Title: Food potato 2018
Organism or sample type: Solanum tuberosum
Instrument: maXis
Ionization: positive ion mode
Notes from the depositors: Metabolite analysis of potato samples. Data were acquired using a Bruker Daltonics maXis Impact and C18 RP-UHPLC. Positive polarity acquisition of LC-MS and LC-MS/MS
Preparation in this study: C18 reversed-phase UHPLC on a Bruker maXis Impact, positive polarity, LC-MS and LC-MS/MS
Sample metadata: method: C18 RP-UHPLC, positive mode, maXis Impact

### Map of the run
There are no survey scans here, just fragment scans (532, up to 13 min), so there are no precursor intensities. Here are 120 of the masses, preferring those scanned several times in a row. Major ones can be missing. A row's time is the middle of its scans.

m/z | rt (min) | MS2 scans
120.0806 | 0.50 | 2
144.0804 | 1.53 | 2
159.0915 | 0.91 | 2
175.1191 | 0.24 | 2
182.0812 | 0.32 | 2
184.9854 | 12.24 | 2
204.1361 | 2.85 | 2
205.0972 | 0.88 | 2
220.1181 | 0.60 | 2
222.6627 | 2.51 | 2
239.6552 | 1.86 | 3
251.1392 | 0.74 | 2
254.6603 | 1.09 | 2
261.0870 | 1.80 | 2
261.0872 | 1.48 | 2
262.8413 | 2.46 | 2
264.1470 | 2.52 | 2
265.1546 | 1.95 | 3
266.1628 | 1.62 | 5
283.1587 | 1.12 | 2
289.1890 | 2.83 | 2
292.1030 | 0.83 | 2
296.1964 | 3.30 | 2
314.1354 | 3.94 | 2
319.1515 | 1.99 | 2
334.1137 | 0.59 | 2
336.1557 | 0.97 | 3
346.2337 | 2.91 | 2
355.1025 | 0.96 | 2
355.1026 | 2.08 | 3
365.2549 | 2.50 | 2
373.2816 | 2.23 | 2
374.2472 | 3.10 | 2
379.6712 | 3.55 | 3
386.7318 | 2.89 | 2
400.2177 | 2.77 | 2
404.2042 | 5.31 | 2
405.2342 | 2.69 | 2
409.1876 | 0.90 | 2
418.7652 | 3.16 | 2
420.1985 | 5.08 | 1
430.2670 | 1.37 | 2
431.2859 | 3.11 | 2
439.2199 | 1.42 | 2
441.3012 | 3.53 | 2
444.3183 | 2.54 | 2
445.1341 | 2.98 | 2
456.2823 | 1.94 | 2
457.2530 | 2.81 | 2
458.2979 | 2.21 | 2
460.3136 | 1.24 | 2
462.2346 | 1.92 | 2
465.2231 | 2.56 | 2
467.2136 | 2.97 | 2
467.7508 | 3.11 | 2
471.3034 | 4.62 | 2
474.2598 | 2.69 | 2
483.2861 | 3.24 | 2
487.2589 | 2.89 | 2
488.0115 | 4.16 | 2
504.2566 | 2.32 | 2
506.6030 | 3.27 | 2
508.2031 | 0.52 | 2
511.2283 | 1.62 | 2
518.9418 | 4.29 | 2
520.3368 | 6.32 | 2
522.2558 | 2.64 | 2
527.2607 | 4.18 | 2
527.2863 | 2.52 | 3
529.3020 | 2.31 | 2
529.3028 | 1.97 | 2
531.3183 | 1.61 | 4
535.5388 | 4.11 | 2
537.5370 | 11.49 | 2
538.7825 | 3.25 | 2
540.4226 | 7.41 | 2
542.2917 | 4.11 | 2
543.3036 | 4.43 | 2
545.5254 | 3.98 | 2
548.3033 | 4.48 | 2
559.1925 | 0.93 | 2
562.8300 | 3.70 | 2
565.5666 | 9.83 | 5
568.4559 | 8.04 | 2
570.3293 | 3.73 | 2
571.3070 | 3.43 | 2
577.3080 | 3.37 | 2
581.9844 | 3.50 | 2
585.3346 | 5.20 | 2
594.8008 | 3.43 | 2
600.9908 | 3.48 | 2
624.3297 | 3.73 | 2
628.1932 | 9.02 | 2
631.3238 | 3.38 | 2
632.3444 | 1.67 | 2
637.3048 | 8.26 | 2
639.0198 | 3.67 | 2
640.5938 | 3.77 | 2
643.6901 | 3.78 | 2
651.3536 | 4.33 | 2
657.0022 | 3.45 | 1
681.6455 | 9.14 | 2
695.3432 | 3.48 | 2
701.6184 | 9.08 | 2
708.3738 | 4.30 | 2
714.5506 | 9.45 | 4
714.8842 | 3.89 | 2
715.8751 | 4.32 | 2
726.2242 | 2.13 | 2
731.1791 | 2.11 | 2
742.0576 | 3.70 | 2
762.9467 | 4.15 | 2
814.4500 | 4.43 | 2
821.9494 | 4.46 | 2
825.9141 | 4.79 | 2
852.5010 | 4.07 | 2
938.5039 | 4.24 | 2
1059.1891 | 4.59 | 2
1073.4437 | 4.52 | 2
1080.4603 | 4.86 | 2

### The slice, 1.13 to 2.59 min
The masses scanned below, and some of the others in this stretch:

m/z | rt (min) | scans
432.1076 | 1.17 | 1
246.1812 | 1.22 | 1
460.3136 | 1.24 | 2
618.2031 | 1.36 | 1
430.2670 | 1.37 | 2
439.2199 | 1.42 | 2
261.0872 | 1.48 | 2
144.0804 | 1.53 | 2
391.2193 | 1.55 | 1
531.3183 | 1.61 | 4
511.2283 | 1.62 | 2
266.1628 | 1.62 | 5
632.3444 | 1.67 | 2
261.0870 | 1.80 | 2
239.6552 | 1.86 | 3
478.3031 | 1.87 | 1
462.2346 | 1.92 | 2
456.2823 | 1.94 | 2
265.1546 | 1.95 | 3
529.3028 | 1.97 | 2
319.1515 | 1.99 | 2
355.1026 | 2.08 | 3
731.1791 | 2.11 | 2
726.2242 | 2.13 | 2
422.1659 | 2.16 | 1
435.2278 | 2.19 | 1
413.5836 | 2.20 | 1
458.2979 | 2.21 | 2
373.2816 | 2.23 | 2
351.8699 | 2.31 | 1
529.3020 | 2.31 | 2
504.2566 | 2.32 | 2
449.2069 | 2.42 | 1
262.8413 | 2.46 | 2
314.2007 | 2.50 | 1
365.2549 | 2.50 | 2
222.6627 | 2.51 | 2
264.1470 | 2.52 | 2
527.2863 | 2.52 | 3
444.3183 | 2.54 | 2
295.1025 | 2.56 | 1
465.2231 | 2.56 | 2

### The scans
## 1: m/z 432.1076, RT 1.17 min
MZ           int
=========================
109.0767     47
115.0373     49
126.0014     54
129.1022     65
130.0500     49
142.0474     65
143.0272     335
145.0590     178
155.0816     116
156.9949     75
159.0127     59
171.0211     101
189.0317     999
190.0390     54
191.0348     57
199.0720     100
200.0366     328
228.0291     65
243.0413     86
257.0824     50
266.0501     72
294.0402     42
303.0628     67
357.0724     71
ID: Likely formula C16H21N3O9S ([M+H]+, ion C16H22N3O9S+).
Annotated peaks: m/z 357.0724 C14H17N2O7S+ (C2H5NO2 lost) | m/z 303.0628 C11H15N2O6S+ | m/z 266.0501 C8H12NO9+ | m/z 243.0413 C9H11N2O4S+ | m/z 200.0366 C8H10NO3S+ | m/z 199.0720 C8H11N2O4+ | m/z 171.0211 C6H7N2O2S+ | m/z 156.9949 C6H5O3S+ | m/z 155.0816 C7H11N2O2+ | m/z 143.0272 C5H7N2OS+ | m/z 130.0500 C5H8NO3+ | m/z 126.0014 C5H4NOS+ | m/z 109.0767 C6H9N2+

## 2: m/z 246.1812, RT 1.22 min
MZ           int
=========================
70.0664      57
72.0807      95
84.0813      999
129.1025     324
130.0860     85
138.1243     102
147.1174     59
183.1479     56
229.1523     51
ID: Composition C11H24N3O3+; not identified further. Likely class: Carboxylic acids and derivatives.
Annotated peaks: m/z 183.1479 C10H19N2O+ (CH5NO2 lost) | m/z 130.0860 C6H12NO2+ | m/z 84.0813 C5H10N+ | m/z 72.0807 C4H10N+

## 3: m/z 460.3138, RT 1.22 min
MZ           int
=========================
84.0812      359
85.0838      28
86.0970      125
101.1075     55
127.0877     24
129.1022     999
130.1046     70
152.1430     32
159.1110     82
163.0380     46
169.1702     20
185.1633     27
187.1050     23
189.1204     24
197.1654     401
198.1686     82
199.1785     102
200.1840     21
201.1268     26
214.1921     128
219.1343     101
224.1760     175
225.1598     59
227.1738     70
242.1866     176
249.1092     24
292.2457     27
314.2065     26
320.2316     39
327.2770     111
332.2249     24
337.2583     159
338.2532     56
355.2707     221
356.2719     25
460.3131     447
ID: Likely formula C21H41N5O6 ([M+H]+, ion C21H42N5O6+). Likely class: Polypeptides.
Annotated peaks: m/z 460.3131 precursor | m/z 355.2707 C18H35N4O3+ | m/z 242.1866 C12H24N3O2+ | m/z 225.1598 C12H21N2O2+ | m/z 224.1760 C12H22N3O+ | m/z 219.1343 C9H19N2O4+ | m/z 197.1654 C11H21N2O+ | m/z 163.0380 C9H7O3+ | m/z 101.1075 C5H13N2+ | m/z 86.0970 C5H12N+ | m/z 84.0812 C5H10N+

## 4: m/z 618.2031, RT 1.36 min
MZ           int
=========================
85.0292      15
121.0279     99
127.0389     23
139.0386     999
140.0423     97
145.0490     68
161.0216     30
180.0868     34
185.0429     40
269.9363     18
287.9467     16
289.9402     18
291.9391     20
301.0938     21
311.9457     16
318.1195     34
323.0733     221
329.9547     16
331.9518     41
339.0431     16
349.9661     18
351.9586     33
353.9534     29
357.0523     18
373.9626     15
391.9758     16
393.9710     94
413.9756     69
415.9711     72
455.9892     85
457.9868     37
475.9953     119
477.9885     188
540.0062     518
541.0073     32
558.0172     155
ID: Composition C26H36NO16+; not identified further.
Annotated peaks: m/z 145.0490 C6H9O4+ | m/z 139.0386 C7H7O3+ | m/z 121.0279 C7H5O2+

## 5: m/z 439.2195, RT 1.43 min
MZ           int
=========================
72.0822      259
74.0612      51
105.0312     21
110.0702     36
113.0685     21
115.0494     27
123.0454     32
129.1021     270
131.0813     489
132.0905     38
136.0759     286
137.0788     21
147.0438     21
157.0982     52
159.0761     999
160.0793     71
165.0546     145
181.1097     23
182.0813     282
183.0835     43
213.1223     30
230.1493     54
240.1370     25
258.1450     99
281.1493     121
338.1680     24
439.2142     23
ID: Likely formula C20H30N4O7 ([M+H]+, ion C20H31N4O7+).
Candidates for C20H30N4O7 [M+H]+, with the chance of each: CC(C)C(NC(=O)CNC(=O)C(N)C(C)O)C(=O)NC(Cc1ccc(O)cc1)C(=O)O (in silico): 18% | other: 82%
Annotated peaks: m/z 439.2142 precursor | m/z 281.1493 C14H21N2O4+ | m/z 258.1450 C11H20N3O4+ | m/z 230.1493 C10H20N3O3+ | m/z 182.0813 C9H12NO3+ | m/z 165.0546 C9H9O3+ | m/z 159.0761 C6H11N2O3+ | m/z 136.0759 C8H10NO+ | m/z 131.0813 C5H11N2O2+

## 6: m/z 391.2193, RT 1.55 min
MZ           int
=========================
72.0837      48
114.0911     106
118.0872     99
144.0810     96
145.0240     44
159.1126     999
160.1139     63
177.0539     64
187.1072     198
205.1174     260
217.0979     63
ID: Likely formula C16H30N4O7 ([M+H]+, ion C16H31N4O7+).
Candidates for C16H30N4O7 [M+H]+, with the chance of each: CC(C)C(NC(=O)C(CO)NC(=O)C(NC(=O)C(N)CO)C(C)C)C(=O)O (in silico): 20% | other: 80%
Annotated peaks: m/z 205.1174 C8H17N2O4+ | m/z 187.1072 C8H15N2O3+ | m/z 177.0539 C10H9O3+ | m/z 159.1126 C7H15N2O2+ | m/z 145.0240 C4H5N2O4+ | m/z 144.0810 C10H10N+ | m/z 114.0911 C6H12NO+

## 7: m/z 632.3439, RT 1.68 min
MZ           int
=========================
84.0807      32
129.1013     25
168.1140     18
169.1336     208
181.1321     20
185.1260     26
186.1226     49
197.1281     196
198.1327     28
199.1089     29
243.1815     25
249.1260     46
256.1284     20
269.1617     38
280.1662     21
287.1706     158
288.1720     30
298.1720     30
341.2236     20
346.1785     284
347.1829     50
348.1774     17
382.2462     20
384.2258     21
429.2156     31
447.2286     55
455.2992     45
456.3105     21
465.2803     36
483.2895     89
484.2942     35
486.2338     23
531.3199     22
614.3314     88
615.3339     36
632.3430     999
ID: Likely formula C27H49N7O8S ([M+H]+, ion C27H50N7O8S+).
Annotated peaks: m/z 632.3430 precursor | m/z 614.3314 C27H48N7O7S+ (H2O lost) | m/z 531.3199 C25H47N4O6S+ | m/z 486.2338 C16H36N7O8S+ | m/z 456.3105 C21H42N7O2S+ | m/z 429.2156 C19H33N4O5S+ | m/z 298.1720 C9H24N5O6+ | m/z 287.1706 C12H23N4O4+ | m/z 280.1662 C14H22N3O3+ | m/z 243.1815 C11H23N4O2+ | m/z 199.1089 C12H13N3+• | m/z 197.1281 C10H17N2O2+ | m/z 186.1226 C8H16N3O2+ | m/z 169.1336 C9H17N2O+ | m/z 84.0807 C5H10N+

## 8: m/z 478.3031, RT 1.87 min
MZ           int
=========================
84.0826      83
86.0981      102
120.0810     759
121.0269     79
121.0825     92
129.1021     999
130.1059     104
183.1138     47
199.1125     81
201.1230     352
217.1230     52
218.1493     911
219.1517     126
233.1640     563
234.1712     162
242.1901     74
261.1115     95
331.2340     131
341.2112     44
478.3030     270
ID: Likely formula C24H39N5O5 ([M+H]+, ion C24H40N5O5+).
Candidates for C24H39N5O5 [M+H]+, with the chance of each: CCC(C)C(NC(=O)C(N)Cc1ccccc1)C(=O)NC(CCCCN)C(=O)NC(C)C(=O)O (in silico): 13% | CC(C)CC(NC(=O)C(N)Cc1ccccc1)C(=O)NC(CCCCN)C(=O)NC(C)C(=O)O (in silico): 7% | other: 80%
Annotated peaks: m/z 478.3030 precursor | m/z 331.2340 C15H31N4O4+ | m/z 242.1901 C17H24N+ | m/z 234.1712 C12H20N5+ | m/z 233.1640 C14H21N2O+ | m/z 218.1493 C9H20N3O3+ | m/z 217.1230 C14H17O2+ | m/z 201.1230 C9H17N2O3+ | m/z 199.1125 C14H15O+

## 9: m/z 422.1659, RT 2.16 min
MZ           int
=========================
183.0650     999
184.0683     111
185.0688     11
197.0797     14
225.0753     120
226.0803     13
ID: Likely formula C17H24O11 ([M+NH4]+, ion C17H28NO11+).
Annotated peaks: m/z 225.0753 C11H13O5+ | m/z 183.0650 C9H11O4+

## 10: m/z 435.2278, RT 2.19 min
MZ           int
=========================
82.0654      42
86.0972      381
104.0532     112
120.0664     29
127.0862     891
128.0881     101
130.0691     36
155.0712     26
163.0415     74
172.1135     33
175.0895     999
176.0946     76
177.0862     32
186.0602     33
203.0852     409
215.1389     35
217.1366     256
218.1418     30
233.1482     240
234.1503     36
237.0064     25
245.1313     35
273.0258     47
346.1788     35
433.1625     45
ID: Likely formula C18H34N4O6S ([M+H]+, ion C18H35N4O6S+). Likely class: Polypeptides.
Candidates for C18H34N4O6S [M+H]+, with the chance of each: CSCCC(NC(=O)C(C)N)C(=O)NC(CC(C)C)C(=O)NC(C(=O)O)C(C)O (in silico): 9% | CCC(C)C(NC(=O)C(CCSC)NC(=O)C(C)N)C(=O)NC(C(=O)O)C(C)O (in silico): 4% | other: 87%
Annotated peaks: m/z 233.1482 C10H21N2O4+ | m/z 217.1366 C10H21N2OS+ | m/z 175.0895 C7H15N2OS+ | m/z 163.0415 C6H11O3S+ | m/z 127.0862 C6H11N2O+ | m/z 104.0532 C4H10NS+ | m/z 86.0972 C5H12N+ | m/z 82.0654 C5H8N+

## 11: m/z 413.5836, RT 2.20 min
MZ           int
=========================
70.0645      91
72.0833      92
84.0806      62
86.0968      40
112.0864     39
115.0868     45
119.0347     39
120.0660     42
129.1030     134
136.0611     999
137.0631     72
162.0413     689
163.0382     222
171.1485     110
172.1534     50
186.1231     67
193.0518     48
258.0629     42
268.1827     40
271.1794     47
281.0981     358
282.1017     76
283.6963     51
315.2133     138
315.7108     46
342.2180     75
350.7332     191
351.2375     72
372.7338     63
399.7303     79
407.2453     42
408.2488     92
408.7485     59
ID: By mass alone: 84.0806 C5H10N+, 70.0645 C4H8N+. Formula: undetermined. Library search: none.

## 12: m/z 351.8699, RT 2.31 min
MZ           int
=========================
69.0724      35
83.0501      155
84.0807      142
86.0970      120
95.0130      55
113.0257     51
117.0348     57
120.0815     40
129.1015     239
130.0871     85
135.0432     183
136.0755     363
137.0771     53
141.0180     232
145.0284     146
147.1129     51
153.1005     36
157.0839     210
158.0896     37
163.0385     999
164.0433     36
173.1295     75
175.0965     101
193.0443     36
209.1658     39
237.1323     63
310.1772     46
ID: By mass alone: 130.0871 C6H12NO2+, 95.0130 C5H3O2+, 86.0970 C5H12N+, 84.0807 C5H10N+. Formula: undetermined. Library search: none.

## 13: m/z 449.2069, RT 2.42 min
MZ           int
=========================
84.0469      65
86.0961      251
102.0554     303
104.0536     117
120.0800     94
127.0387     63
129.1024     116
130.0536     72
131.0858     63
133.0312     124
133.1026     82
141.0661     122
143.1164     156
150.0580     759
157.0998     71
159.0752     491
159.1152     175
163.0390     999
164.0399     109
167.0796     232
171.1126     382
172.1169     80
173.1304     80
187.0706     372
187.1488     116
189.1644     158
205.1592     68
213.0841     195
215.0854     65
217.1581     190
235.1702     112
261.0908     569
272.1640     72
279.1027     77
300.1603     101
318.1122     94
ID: By mass alone: 131.0858 C10H11+, 102.0554 C4H8NO2+, 86.0961 C5H12N+. Possible markers: 86.0961 (leucine or isoleucine immonium). Formula: undetermined. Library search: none.

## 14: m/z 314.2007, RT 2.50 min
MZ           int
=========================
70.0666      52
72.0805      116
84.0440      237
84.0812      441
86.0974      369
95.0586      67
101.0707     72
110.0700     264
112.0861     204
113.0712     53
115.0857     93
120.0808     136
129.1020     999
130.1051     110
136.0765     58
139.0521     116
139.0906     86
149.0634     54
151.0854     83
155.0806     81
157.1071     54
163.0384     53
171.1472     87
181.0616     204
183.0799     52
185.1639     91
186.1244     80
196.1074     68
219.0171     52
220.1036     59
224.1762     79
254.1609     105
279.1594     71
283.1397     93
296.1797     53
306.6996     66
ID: By mass alone: 136.0765 C8H10NO+, 115.0857 C5H11N2O+, 113.0712 C5H9N2O+, 112.0861 C5H10N3+, 101.0707 C4H9N2O+, 84.0812 C5H10N+, 84.0440 C4H6NO+, 72.0805 C4H10N+. Possible markers: 84.0812 (lysine or pipecolate immonium), 84.0440 (glutamate or glutamine fragment). Formula: undetermined. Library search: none.

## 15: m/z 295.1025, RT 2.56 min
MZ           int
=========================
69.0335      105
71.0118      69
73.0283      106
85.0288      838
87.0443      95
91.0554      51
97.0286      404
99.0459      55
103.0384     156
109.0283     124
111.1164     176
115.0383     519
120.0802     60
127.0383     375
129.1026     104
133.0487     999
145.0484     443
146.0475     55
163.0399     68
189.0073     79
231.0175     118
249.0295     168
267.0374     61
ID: Mass differences fit C6H10O5 to 133.0487, C6H12O6 to 115.0383. By mass alone: 115.0383 C5H7O3+, 103.0384 C4H7O3+, 97.0286 C5H5O2+, 87.0443 C4H7O2+, 85.0288 C4H5O2+, 73.0283 C3H5O2+, 71.0118 C3H3O2+. Formula: undetermined. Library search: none.

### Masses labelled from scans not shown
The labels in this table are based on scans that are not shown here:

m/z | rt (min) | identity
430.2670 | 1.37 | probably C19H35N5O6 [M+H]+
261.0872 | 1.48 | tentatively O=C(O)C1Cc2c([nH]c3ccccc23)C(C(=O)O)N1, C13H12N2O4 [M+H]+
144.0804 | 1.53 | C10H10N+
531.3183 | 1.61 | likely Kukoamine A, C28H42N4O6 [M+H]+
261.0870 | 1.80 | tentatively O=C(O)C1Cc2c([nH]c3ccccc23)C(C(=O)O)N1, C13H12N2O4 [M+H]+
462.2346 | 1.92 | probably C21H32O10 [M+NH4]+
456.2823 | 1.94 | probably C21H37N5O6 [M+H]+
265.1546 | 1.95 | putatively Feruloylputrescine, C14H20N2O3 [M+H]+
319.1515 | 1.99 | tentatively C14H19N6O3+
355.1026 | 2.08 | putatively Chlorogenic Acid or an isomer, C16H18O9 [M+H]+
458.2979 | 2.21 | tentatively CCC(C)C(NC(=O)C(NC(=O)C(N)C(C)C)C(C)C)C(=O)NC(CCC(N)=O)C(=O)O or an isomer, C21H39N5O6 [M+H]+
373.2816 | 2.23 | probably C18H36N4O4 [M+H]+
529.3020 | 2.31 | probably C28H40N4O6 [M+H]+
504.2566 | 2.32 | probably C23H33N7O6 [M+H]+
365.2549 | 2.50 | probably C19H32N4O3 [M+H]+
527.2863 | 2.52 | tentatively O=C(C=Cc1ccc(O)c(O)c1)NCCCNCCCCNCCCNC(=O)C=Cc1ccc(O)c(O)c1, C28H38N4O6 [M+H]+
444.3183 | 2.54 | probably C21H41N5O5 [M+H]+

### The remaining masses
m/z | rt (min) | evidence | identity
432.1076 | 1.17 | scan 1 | probably C16H21N3O9S [M+H]+
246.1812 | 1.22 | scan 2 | C11H24N3O3+
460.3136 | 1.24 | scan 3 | probably C21H41N5O6 [M+H]+
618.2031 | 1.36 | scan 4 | C26H36NO16+
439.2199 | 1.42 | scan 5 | probably C20H30N4O7 [M+H]+
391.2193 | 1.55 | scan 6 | probably C16H30N4O7 [M+H]+
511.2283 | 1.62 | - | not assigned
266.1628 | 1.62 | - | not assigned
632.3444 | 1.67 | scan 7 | probably C27H49N7O8S [M+H]+
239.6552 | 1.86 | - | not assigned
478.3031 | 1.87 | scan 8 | probably C24H39N5O5 [M+H]+
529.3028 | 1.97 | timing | probably [2M+H]+ of the molecule that gives 265.1546 (putatively Feruloylputrescine)
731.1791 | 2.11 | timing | probably [2M+Na]+ of the molecule that gives 355.1026 (putatively Chlorogenic Acid or an isomer)
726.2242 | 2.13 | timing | probably [2M+NH4]+ of the molecule that gives 355.1026 (putatively Chlorogenic Acid or an isomer)
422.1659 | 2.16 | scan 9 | probably C17H24O11 [M+NH4]+
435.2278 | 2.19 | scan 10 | probably C18H34N4O6S [M+H]+
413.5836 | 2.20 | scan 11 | not assigned
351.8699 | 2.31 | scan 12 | not assigned
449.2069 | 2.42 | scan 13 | not assigned
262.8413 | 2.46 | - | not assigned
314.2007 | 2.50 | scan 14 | not assigned
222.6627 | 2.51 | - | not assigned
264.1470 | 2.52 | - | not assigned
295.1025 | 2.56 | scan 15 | not assigned
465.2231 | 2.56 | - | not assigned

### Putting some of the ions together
- At 1.95 min, 2 masses probably come from one molecule, putatively Feruloylputrescine (C14H20N2O3): 265.1546 [M+H]+ and 529.3028 [2M+H]+.
- At 2.08 min, 3 masses probably come from one molecule, putatively Chlorogenic Acid or an isomer (C16H18O9): 355.1026 [M+H]+, 731.1791 [2M+Na]+ and 726.2242 [2M+NH4]+.